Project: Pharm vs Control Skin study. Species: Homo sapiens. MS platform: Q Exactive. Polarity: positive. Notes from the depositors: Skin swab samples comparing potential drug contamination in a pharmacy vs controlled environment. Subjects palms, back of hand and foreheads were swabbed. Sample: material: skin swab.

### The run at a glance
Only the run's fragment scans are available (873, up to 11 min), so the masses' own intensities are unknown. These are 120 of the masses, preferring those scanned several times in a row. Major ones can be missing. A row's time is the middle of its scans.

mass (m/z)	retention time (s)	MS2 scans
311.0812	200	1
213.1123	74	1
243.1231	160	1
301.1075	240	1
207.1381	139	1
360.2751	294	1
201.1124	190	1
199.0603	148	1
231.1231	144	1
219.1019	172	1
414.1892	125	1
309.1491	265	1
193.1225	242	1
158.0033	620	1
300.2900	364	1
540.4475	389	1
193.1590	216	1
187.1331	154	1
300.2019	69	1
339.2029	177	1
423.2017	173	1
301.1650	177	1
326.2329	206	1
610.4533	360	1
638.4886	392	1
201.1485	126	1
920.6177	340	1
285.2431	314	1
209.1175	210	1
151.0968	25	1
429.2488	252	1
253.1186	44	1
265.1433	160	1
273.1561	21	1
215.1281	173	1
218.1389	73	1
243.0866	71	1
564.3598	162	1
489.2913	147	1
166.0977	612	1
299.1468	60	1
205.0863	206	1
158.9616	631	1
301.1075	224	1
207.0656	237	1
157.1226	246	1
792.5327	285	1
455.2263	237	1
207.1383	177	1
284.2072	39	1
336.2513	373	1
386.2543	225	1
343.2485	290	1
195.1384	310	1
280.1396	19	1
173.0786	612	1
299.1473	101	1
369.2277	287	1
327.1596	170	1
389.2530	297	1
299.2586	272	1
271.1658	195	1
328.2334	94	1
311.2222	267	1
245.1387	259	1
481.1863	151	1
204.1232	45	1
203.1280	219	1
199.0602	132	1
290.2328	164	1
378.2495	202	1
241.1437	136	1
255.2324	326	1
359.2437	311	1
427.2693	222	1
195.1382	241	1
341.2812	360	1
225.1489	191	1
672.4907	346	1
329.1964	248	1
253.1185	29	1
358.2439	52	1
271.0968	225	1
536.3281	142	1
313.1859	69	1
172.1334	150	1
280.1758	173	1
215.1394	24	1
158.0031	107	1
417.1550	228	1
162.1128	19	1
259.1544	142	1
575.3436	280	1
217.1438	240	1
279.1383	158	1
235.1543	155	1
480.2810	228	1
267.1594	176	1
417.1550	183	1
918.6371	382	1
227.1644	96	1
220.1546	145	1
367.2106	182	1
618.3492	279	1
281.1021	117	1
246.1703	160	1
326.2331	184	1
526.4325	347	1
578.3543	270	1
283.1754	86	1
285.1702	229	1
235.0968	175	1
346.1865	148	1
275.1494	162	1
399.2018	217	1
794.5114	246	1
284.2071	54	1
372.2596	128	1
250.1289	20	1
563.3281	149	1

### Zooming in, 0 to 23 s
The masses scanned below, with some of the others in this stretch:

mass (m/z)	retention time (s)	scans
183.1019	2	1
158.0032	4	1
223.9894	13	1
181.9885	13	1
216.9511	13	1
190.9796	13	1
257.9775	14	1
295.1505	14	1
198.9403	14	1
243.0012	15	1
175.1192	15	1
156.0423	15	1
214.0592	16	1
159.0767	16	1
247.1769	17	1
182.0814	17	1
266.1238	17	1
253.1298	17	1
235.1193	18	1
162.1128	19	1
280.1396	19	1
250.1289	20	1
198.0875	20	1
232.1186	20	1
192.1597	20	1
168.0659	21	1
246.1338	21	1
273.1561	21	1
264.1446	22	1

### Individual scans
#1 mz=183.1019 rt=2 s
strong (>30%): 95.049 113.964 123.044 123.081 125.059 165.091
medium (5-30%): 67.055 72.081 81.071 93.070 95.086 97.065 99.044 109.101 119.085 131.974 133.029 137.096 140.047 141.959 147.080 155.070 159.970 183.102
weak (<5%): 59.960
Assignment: Ion C10H15O3+, likely [M+H]+ of C10H14O3; structure open.
Peak formulas, by exact mass: 67.055: C5H7+; 81.071: C6H9+; 93.070: C7H9+ (loss of C3H6O3); 95.049: C6H7O+ (loss of C4H8O2); 95.086: C7H11+ (loss of C3H4O3); 97.065: C6H9O+ (loss of C4H6O2); 99.044: C5H7O2+ (loss of C5H8O); 109.101: C8H13+ (loss of C2H2O3); 119.085: C9H11+ (loss of CH2O2 + H2O); 123.044: C7H7O2+ (loss of C3H8O); 123.081: C8H11O+ (loss of C2H4O2); 125.059: C7H9O2+ (loss of C3H6O); 137.096: C9H13O+ (loss of CH2O2); 140.047: C7H8O3+•; 147.080: C10H11O+ (loss of 2 H2O); 155.070: C8H11O3+ (loss of C2H4); 165.091: C10H13O2+ (loss of H2O); 183.102: C10H15O3+ (precursor)

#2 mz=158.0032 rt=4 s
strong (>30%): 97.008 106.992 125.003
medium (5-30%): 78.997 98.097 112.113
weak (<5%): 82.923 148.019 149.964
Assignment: Not annotated.

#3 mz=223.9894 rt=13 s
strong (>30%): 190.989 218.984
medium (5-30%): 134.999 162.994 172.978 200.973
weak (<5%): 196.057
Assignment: Reads as metal adduct ion.

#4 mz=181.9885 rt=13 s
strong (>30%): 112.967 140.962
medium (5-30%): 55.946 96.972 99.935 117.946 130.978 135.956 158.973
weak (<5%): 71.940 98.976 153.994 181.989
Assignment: Reads as inorganic or metal-containing ion.

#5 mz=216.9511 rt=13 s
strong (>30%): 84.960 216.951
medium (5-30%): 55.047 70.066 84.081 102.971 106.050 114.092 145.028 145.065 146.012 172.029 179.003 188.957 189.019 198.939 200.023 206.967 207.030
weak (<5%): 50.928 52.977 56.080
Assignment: Reads as inorganic or metal-containing ion. This scan alone may not settle the call.

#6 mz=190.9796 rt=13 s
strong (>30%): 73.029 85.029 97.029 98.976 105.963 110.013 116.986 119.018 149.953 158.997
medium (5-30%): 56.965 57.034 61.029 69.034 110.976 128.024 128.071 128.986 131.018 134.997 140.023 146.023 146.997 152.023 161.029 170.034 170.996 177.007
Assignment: Reads as inorganic or metal-containing ion. This scan alone may not settle the call.

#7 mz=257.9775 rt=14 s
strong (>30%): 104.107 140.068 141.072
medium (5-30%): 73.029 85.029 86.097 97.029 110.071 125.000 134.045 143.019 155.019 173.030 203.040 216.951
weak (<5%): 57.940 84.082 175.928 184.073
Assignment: Reads as inorganic or metal-containing ion. This scan alone may not settle the call.

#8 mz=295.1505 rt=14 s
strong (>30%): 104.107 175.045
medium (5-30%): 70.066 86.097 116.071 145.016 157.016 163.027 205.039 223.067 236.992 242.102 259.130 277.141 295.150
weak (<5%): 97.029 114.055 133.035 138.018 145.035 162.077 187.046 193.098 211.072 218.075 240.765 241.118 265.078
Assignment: Tentative composition C11H23N2O7+. This scan alone may not settle the call.

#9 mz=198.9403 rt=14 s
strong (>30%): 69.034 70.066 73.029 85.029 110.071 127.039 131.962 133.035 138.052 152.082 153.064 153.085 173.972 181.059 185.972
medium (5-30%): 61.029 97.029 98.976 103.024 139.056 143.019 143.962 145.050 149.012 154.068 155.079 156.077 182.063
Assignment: Reads as inorganic or metal-containing ion. This scan alone may not settle the call.

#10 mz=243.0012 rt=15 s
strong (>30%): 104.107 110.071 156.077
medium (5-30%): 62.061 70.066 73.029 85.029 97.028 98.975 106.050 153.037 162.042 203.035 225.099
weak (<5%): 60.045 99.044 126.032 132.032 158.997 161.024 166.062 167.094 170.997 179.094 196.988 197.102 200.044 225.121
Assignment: Fragments with one fitting formula: 106.050 C3H8NO3+.

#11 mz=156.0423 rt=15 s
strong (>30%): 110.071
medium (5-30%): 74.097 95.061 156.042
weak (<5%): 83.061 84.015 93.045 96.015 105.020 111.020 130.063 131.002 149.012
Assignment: No annotation.

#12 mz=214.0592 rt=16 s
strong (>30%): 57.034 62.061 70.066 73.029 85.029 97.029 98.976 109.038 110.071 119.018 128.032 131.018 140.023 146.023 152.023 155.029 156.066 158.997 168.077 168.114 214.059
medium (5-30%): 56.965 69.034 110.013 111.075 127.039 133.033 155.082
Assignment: Tentative composition C6H13KN3O3+. Another ion of the same compound would help confirm this.

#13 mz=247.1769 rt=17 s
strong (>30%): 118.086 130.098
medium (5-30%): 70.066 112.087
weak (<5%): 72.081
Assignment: Candidate ion formulas, none certain: C10H23N4O3+, score 0.76. If right, neutral C10H22N4O3, [M+H]+. Assuming C10H23N4O3+: assigned ions: 130.098 C5H12N3O+, 118.086 C5H12NO2+, 112.087 C5H10N3+, 70.066 C4H8N+.

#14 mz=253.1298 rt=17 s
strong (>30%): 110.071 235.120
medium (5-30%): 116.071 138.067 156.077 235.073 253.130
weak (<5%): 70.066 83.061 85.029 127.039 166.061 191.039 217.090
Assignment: Tentatively Histidylproline, NC(Cc1c[nH]cn1)C(=O)N1CCCC1C(=O)O or a related isomer (C11H16N4O3, [M+H]+). Likely class: Carboxylic acids and derivatives.
Peak formulas, by exact mass: 70.066: C4H8N+; 110.071: C5H8N3+; 116.071: C5H10NO2+; 138.067: C6H8N3O+; 156.077: C6H10N3O2+ (loss of C5H7NO); 235.120: C11H15N4O2+ (loss of H2O); 253.130: C11H17N4O3+ (precursor)

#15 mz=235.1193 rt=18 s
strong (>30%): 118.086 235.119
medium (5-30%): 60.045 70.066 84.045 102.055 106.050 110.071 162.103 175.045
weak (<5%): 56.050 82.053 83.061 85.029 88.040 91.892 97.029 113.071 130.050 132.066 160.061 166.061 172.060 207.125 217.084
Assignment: Likely Cyclo(his-pro), O=C1C(Cc2cnc[nH]2)N=C(O)C2CCCN12 (C11H14N4O2, [M+H]+). Likely class: Carboxylic acids and derivatives.
Structure candidates for C11H14N4O2 [M+H]+, most likely first: Cyclo(his-pro), O=C1C(Cc2cnc[nH]2)N=C(O)C2CCCN12: 0.75; not listed: 0.25
Peak formulas, by exact mass: 56.050: C3H6N+; 60.045: C2H6NO+; 70.066: C4H8N+ pyrrolinium (proline/pyrrolidine immonium); 83.061: C4H7N2+; 84.045: C4H6NO+; 85.029: C4H5O2+; 88.040: C3H6NO2+; 97.029: C5H5O2+; 102.055: C4H8NO2+; 110.071: C5H8N3+ histidine immonium; 113.071: C5H9N2O+; 118.086: C5H12NO2+; 162.103: C9H12N3+ (loss of C2H3NO2); 166.061: C7H8N3O2+ (loss of C4H7N); 207.125: C10H15N4O+ (loss of CO); 235.119: C11H15N4O2+ (precursor)

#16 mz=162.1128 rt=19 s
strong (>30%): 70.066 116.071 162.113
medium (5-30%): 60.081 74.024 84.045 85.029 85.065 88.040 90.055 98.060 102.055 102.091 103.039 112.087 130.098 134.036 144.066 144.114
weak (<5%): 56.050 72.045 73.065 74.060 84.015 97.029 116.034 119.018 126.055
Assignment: Composition C7H16NO3+; not identified further.
Peak formulas, by exact mass: 60.081: C3H10N+; 70.066: C4H8N+ (loss of C3H8O3); 72.045: C3H6NO+ (loss of C4H10O2); 73.065: C4H9O+ (loss of C3H7NO2); 74.024: C2H4NO2+ (loss of C5H12O); 84.045: C4H6NO+; 85.029: C4H5O2+; 85.065: C5H9O+ (loss of C2H7NO2); 88.040: C3H6NO2+ (loss of C4H10O); 90.055: C3H8NO2+ (loss of C4H8O); 98.060: C5H8NO+; 102.055: C4H8NO2+ (loss of C3H8O); 102.091: C5H12NO+ (loss of C2H4O2); 103.039: C4H7O3+ (loss of C3H9N); 116.071: C5H10NO2+ (loss of C2H6O); 162.113: C7H16NO3+ (precursor)

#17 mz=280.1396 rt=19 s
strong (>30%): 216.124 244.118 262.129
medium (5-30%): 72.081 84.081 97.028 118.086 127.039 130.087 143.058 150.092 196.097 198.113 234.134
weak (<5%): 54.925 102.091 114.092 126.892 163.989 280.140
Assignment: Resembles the [M+H]+ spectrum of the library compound (CC(C)CC(NC(C=O)C(O)C(O)C(O)CO)C(=O)O, m/z 294.1547); the precursor differs by -CH2. (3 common, 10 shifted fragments) Ion C11H22NO7+, neutral C11H21NO7. The link is tentative.
Peak formulas, by exact mass: 72.081: C4H10N+; 97.028: C5H5O2+; 114.092: C6H12NO+; 118.086: C5H12NO2+; 127.039: C6H7O3+; 150.092: C9H12NO+; 196.097: C10H14NO3+; 198.113: C10H16NO3+; 216.124: C10H18NO4+ (loss of CH2O2 + H2O); 234.134: C10H20NO5+ (loss of CH2O2); 244.118: C11H18NO5+ (loss of 2 H2O); 262.129: C11H20NO6+ (loss of H2O); 280.140: C11H22NO7+ (precursor)

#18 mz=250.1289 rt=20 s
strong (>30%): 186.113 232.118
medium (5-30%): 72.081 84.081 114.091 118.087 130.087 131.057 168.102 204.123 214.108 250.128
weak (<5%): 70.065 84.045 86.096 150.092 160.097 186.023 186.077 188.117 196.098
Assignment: Ion C10H20NO6+, likely [M+H]+ of C10H19NO6; structure open. Likely class: Carboxylic acids and derivatives.
Structure candidates for C10H19NO6 [M+H]+, most likely first: CC(C)C(NCC1(O)OCC(O)C1O)C(=O)O (in silico): 0.14; CC(C)C(NCC(=O)C(O)C(O)CO)C(=O)O: 0.13; O=C(O)CCCCNCC1(O)OCC(O)C1O: 0.04; not listed: 0.69
Peak formulas, by exact mass: 72.081: C4H10N+; 84.081: C5H10N+; 114.091: C6H12NO+; 118.087: C5H12NO2+; 130.087: C6H12NO2+; 150.092: C9H12NO+; 168.102: C9H14NO2+; 186.113: C9H16NO3+ (loss of CH2O2 + H2O); 204.123: C9H18NO4+ (loss of CH2O2); 214.108: C10H16NO4+ (loss of 2 H2O); 232.118: C10H18NO5+ (loss of H2O); 250.128: C10H20NO6+ (precursor)

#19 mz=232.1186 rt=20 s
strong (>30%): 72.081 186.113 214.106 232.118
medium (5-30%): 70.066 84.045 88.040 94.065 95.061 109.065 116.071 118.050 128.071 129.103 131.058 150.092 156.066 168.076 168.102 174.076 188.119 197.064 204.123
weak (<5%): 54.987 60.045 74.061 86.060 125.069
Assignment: Elutes with scan 18, and the two masses fit one molecule, C10H19NO6, as [M+H]+ there and [M+H-H2O]+ here. So this ion is probably C10H18NO5+.
Peak formulas, by exact mass: 60.045: C2H6NO+; 70.066: C4H8N+; 72.081: C4H10N+; 74.061: C3H8NO+; 84.045: C4H6NO+; 86.060: C4H8NO+; 88.040: C3H6NO2+; 94.065: C6H8N+; 109.065: C7H9O+; 116.071: C5H10NO2+; 118.050: C4H8NO3+; 128.071: C6H10NO2+; 150.092: C9H12NO+; 156.066: C7H10NO3+ (loss of C3H8O2); 168.102: C9H14NO2+ (loss of CH2O2 + H2O); 174.076: C7H12NO4+ (loss of C3H6O); 186.113: C9H16NO3+ (loss of CH2O2); 204.123: C9H18NO4+ (loss of CO); 232.118: C10H18NO5+ (precursor)

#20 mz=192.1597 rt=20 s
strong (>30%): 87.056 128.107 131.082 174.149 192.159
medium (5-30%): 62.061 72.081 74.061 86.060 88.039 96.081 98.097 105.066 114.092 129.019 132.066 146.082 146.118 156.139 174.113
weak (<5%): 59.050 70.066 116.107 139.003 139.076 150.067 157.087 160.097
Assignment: Tentative composition C9H22NO3+. Much of the strong signal is not assigned to this ion.

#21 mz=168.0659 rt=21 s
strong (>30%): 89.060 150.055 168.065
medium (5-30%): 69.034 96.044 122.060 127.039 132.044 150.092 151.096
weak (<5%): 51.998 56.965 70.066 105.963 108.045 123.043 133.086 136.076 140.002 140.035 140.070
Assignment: Composition C8H10NO3+; not identified further.
Peak formulas, by exact mass: 69.034: C4H5O+ (loss of C4H5NO2); 70.066: C4H8N+ (loss of C4H2O3); 96.044: C5H6NO+ (loss of C3H4O2); 108.045: C6H6NO+ (loss of C2H4O2); 122.060: C7H8NO+ (loss of CH2O2); 123.043: C7H7O2+ (loss of CH3NO); 127.039: C6H7O3+ (loss of C2H3N); 132.044: C8H6NO+ (loss of 2 H2O); 140.035: C6H6NO3+ (loss of C2H4); 140.070: C7H10NO2+ (loss of CO); 150.055: C8H8NO2+ (loss of H2O); 168.065: C8H10NO3+ (precursor)

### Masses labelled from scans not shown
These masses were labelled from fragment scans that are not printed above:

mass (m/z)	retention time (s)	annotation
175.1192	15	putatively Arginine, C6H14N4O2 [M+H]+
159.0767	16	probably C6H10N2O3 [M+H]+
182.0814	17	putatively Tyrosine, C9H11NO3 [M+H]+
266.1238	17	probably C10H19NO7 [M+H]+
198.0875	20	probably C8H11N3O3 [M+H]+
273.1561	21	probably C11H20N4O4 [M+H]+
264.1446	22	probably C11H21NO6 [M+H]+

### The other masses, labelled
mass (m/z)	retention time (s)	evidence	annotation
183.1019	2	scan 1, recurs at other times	probably C10H14O3 [M+H]+ (perhaps background, or a peak's tail)
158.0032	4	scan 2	unlabelled
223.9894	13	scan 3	probably a metal adduct ion
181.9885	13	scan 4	probably an inorganic or metal-containing ion
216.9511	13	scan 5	probably an inorganic or metal-containing ion
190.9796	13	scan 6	probably an inorganic or metal-containing ion
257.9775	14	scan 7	probably an inorganic or metal-containing ion
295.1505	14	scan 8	tentatively C11H23N2O7+
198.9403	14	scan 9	probably an inorganic or metal-containing ion
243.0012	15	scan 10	unlabelled
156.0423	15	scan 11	unlabelled
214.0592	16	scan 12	tentatively C6H13KN3O3+
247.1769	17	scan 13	unlabelled
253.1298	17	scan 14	tentatively Histidylproline or an isomer, C11H16N4O3 [M+H]+
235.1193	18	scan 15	likely Cyclo(his-pro), C11H14N4O2 [M+H]+
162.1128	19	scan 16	C7H16NO3+
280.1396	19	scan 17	probably C11H21NO7 [M+H]+
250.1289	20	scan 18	probably C10H19NO6 [M+H]+
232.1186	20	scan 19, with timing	probably [M+H-H2O]+ of the molecule that gives 250.1289 (C10H19NO6)
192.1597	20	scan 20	tentatively C9H22NO3+ (the spectrum may be mixed)
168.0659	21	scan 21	C8H10NO3+
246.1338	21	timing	probably [M+H-H2O]+ of the molecule that gives 264.1446 (C11H21NO6)

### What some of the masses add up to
- At 20 s, 2 masses probably come from one molecule, C10H19NO6: 250.1289 [M+H]+ and 232.1186 [M+H-H2O]+.
- At 22 s, 2 masses probably come from one molecule, C11H21NO6: 264.1446 [M+H]+ and 246.1338 [M+H-H2O]+.